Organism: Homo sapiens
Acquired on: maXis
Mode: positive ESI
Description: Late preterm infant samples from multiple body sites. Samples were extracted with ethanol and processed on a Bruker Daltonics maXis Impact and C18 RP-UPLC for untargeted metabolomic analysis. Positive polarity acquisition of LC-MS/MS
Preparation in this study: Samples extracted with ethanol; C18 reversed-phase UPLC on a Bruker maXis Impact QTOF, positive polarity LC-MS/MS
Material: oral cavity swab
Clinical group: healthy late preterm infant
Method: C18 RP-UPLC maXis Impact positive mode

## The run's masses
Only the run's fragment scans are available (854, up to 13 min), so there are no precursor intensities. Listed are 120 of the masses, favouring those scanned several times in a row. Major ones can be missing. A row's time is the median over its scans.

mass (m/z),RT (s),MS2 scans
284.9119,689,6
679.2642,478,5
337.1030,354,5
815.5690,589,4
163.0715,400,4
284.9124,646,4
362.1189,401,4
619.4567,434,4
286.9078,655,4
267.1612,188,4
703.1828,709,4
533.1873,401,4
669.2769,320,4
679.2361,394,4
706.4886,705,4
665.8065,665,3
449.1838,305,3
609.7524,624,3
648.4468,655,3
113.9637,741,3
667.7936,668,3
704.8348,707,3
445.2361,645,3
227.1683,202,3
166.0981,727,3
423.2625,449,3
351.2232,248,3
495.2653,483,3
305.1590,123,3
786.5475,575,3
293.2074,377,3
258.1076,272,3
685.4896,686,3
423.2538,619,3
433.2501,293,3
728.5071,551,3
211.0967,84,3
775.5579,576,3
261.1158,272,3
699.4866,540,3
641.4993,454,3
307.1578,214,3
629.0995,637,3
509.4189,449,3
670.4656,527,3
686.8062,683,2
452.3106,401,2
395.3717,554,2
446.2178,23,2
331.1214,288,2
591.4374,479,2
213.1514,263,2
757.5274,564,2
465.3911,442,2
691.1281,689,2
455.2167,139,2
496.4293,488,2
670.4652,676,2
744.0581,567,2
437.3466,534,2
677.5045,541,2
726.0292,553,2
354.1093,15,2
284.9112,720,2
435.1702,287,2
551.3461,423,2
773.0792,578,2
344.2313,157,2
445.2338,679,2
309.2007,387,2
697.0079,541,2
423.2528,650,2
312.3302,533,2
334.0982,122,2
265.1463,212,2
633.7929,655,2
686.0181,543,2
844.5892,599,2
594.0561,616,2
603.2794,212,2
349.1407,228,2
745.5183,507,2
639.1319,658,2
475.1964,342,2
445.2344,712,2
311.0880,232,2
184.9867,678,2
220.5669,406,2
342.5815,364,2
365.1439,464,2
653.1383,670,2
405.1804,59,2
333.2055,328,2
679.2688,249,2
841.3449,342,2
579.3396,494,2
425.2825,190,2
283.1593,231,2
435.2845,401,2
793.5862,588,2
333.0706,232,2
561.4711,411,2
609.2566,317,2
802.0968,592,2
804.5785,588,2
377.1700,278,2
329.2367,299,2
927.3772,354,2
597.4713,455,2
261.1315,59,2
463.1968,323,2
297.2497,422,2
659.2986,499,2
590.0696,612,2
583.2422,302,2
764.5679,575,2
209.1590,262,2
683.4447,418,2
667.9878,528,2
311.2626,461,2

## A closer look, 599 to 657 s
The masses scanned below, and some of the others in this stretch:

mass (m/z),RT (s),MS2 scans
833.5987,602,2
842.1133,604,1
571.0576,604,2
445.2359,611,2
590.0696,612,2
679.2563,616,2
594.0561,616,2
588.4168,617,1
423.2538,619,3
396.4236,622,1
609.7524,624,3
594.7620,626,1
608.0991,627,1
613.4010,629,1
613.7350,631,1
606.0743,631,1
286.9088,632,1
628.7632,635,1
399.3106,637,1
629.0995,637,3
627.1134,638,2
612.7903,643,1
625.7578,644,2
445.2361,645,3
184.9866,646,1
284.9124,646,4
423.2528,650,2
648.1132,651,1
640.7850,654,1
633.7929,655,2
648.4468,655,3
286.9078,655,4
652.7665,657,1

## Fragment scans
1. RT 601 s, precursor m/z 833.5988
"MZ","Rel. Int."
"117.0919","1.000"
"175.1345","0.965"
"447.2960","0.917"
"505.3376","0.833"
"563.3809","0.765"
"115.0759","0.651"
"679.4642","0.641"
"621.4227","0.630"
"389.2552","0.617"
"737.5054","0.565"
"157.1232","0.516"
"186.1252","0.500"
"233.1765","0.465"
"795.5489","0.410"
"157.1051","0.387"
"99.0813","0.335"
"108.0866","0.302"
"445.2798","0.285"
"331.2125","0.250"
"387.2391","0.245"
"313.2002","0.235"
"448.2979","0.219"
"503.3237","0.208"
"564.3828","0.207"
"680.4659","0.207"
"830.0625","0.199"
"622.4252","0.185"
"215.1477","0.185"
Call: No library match. No formula scored well.

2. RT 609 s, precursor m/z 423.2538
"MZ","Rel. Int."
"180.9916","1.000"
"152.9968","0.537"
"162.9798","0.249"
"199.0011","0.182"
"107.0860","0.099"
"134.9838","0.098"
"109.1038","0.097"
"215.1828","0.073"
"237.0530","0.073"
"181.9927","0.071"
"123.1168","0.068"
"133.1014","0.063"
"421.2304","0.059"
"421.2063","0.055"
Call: Likely formula C20H39O7P ([M+H]+, ion C20H40O7P+). This scan alone may not settle the call.
Candidates for C20H39O7P [M+H]+, with the chance of each: dibutyl 2-dibutoxyphosphorylbutanedioate, CCCCOC(=O)CC(C(=O)OCCCC)P(=O)(OCCCC)OCCCC, p=30% | (1,4-dioctoxy-1,4-dioxobutan-2-yl)phosphonic acid, CCCCCCCCOC(=O)CC(C(=O)OCCCCCCCC)P(=O)(O)O, p=11% | other, p=59%
Peak formulas, by exact mass: 107.0860 C8H11+ | 123.1168 C9H15+ | 133.1014 C10H13+ | 134.9838 C3H4O4P+ | 152.9968 C3H6O5P+ | 162.9798 C4H4O5P+ | 180.9916 C4H6O6P+ | 237.0530 C8H14O6P+ (C12H26O lost)

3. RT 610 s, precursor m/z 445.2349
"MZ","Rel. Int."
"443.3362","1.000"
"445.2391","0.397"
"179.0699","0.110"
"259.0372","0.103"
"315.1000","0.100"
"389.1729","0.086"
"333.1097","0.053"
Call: Ion formula probably C20H39NaO7P+. Some main peaks are unassigned, so the spectrum may be mixed.

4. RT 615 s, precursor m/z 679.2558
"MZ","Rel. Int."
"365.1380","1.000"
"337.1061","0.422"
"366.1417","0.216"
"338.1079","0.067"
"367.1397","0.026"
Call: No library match. Ranked ion formulas (unconfirmed): C40H39O10+ 0.13; C33H43O15+ 0.09.

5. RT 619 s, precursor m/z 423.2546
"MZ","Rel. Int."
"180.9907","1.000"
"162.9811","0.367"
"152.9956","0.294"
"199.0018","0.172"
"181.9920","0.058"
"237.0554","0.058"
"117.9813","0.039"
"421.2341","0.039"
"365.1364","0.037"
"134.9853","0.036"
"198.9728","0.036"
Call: Likely formula C20H39O7P ([M+H]+, ion C20H40O7P+). This scan alone may not settle the call.
Candidates for C20H39O7P [M+H]+, with the chance of each: dibutyl 2-dibutoxyphosphorylbutanedioate, CCCCOC(=O)CC(C(=O)OCCCC)P(=O)(OCCCC)OCCCC, p=30% | (1,4-dioctoxy-1,4-dioxobutan-2-yl)phosphonic acid, CCCCCCCCOC(=O)CC(C(=O)OCCCCCCCC)P(=O)(O)O, p=11% | other, p=59%
Peak formulas, by exact mass: 152.9956 C3H6O5P+ | 162.9811 C4H4O5P+ | 180.9907 C4H6O6P+

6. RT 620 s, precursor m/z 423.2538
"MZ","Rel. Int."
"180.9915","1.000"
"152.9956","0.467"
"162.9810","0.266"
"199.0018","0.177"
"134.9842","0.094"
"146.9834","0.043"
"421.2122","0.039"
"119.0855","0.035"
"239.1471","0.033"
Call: Likely formula C20H39O7P ([M+H]+, ion C20H40O7P+). This scan alone may not settle the call.
Candidates for C20H39O7P [M+H]+, with the chance of each: dibutyl 2-dibutoxyphosphorylbutanedioate, CCCCOC(=O)CC(C(=O)OCCCC)P(=O)(OCCCC)OCCCC, p=30% | (1,4-dioctoxy-1,4-dioxobutan-2-yl)phosphonic acid, CCCCCCCCOC(=O)CC(C(=O)OCCCCCCCC)P(=O)(O)O, p=11% | other, p=59%
Peak formulas, by exact mass: 134.9842 C3H4O4P+ | 146.9834 C4H4O4P+ | 152.9956 C3H6O5P+ | 162.9810 C4H4O5P+ | 180.9915 C4H6O6P+

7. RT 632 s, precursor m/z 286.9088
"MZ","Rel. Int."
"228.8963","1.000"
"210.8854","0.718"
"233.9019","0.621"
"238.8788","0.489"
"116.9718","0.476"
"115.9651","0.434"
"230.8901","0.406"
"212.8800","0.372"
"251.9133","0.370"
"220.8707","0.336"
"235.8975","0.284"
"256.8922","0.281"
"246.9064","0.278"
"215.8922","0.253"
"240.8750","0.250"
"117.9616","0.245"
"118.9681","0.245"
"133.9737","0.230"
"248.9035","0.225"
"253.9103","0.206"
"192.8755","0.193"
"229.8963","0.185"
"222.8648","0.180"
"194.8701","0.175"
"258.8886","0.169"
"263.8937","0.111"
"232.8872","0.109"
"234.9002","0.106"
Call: Reads as inorganic or metal-containing ion.

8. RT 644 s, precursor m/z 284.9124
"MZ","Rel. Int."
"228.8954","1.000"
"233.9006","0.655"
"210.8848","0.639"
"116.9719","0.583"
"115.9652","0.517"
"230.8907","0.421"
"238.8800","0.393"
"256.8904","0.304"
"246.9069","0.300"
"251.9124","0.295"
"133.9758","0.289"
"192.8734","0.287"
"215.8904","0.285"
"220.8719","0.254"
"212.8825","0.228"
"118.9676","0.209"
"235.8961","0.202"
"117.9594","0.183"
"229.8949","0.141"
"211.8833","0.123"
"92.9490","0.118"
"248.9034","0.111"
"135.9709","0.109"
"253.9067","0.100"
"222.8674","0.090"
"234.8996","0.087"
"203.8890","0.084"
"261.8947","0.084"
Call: Reads as inorganic or metal-containing ion.

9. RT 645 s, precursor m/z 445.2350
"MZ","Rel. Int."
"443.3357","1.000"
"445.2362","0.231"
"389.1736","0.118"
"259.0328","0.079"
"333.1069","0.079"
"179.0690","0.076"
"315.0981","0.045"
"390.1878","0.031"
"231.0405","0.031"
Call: Ion formula probably C20H39NaO7P+. Some main peaks are unassigned, so the spectrum may be mixed.

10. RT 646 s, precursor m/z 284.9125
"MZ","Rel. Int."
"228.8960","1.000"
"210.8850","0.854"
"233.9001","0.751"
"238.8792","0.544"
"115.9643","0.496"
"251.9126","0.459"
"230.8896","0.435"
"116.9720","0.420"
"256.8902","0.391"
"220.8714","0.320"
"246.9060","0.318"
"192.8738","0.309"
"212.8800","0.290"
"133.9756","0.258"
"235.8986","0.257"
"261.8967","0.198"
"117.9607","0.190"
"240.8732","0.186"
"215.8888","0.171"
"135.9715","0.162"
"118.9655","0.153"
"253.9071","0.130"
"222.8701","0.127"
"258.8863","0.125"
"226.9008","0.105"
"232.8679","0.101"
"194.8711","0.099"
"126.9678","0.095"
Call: Reads as inorganic or metal-containing ion.

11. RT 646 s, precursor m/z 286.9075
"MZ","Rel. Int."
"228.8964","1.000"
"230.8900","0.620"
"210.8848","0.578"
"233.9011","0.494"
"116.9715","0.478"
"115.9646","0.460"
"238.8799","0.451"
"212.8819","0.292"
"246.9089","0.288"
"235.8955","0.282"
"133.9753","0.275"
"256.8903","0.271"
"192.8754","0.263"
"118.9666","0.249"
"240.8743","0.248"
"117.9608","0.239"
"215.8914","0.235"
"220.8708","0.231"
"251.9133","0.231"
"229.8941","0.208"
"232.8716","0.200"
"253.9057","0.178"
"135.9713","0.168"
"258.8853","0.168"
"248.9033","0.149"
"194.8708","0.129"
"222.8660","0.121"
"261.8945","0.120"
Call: Reads as inorganic or metal-containing ion.

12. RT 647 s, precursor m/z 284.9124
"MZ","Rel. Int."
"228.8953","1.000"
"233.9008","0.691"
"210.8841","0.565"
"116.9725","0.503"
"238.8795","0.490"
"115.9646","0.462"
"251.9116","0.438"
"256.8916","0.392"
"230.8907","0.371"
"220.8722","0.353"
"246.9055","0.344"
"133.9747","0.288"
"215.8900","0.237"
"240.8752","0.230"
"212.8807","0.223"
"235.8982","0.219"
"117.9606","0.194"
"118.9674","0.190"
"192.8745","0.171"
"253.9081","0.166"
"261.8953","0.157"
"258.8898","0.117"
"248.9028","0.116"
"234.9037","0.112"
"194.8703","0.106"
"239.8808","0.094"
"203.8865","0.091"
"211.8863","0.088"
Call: Reads as inorganic or metal-containing ion.

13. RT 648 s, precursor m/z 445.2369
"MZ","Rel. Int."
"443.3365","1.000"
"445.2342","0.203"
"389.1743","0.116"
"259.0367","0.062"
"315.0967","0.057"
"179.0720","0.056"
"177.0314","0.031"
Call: Ion formula probably C20H39NaO7P+. This scan alone may not settle the call. Some main peaks are unassigned, so the spectrum may be mixed.

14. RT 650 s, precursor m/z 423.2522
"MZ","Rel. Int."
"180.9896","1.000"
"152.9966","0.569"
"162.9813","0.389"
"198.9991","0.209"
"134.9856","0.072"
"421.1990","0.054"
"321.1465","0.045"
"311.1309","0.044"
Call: Tentatively dibutyl 2-dibutoxyphosphorylbutanedioate, CCCCOC(=O)CC(C(=O)OCCCC)P(=O)(OCCCC)OCCCC (C20H39O7P, [M+H]+). This scan alone may not settle the call.
Candidates for C20H39O7P [M+H]+, with the chance of each: dibutyl 2-dibutoxyphosphorylbutanedioate, CCCCOC(=O)CC(C(=O)OCCCC)P(=O)(OCCCC)OCCCC, p=57% | other, p=43%
Peak formulas, by exact mass: 134.9856 C3H4O4P+ | 152.9966 C3H6O5P+ | 180.9896 C4H6O6P+ | 198.9991 C4H8O7P+ | 321.1465 C14H26O6P+ (C6H14O lost)

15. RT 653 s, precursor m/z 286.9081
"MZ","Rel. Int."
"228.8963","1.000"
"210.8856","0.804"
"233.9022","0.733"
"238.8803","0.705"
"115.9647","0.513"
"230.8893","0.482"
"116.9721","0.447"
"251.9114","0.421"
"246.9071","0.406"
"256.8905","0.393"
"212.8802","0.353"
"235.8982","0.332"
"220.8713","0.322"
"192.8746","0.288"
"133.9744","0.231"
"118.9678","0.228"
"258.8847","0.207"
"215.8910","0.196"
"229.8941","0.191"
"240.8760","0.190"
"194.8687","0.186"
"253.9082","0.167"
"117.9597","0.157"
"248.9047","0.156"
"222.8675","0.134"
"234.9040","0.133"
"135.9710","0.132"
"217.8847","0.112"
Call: Reads as inorganic or metal-containing ion.

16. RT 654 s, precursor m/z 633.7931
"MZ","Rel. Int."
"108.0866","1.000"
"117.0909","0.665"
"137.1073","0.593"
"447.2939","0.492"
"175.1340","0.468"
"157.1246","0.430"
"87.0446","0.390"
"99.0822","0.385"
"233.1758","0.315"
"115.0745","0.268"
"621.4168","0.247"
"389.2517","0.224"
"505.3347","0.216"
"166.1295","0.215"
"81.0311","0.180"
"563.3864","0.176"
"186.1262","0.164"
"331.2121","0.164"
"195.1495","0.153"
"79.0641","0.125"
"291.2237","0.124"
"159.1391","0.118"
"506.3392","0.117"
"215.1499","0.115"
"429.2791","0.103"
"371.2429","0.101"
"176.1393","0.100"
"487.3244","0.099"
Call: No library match. No formula scored well. Fragments with one fitting formula: 99.0822 C6H11O+, 87.0446 C4H7O2+.

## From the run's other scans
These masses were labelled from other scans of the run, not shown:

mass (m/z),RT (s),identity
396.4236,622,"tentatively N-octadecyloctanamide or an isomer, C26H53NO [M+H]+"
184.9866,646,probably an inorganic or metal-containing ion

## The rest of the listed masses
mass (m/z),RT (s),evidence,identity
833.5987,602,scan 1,unknown
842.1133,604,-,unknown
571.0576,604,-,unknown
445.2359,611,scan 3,tentatively C20H39NaO7P+ (the spectrum may be mixed)
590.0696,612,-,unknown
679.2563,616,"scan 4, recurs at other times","unknown (perhaps background, or a peak's tail)"
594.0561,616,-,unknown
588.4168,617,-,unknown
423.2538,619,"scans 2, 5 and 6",probably C20H39O7P [M+H]+
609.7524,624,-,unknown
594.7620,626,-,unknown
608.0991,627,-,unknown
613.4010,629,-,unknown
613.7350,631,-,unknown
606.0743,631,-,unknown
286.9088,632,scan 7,probably an inorganic or metal-containing ion
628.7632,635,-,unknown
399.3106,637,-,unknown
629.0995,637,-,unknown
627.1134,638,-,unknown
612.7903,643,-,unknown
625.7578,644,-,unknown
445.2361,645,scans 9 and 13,tentatively C20H39NaO7P+ (the spectrum may be mixed)
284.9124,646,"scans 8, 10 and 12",probably an inorganic or metal-containing ion
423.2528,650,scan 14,"tentatively dibutyl 2-dibutoxyphosphorylbutanedioate, C20H39O7P [M+H]+, usually a lab contaminant"
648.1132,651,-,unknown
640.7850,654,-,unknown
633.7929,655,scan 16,unknown
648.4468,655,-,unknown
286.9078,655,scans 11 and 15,probably an inorganic or metal-containing ion
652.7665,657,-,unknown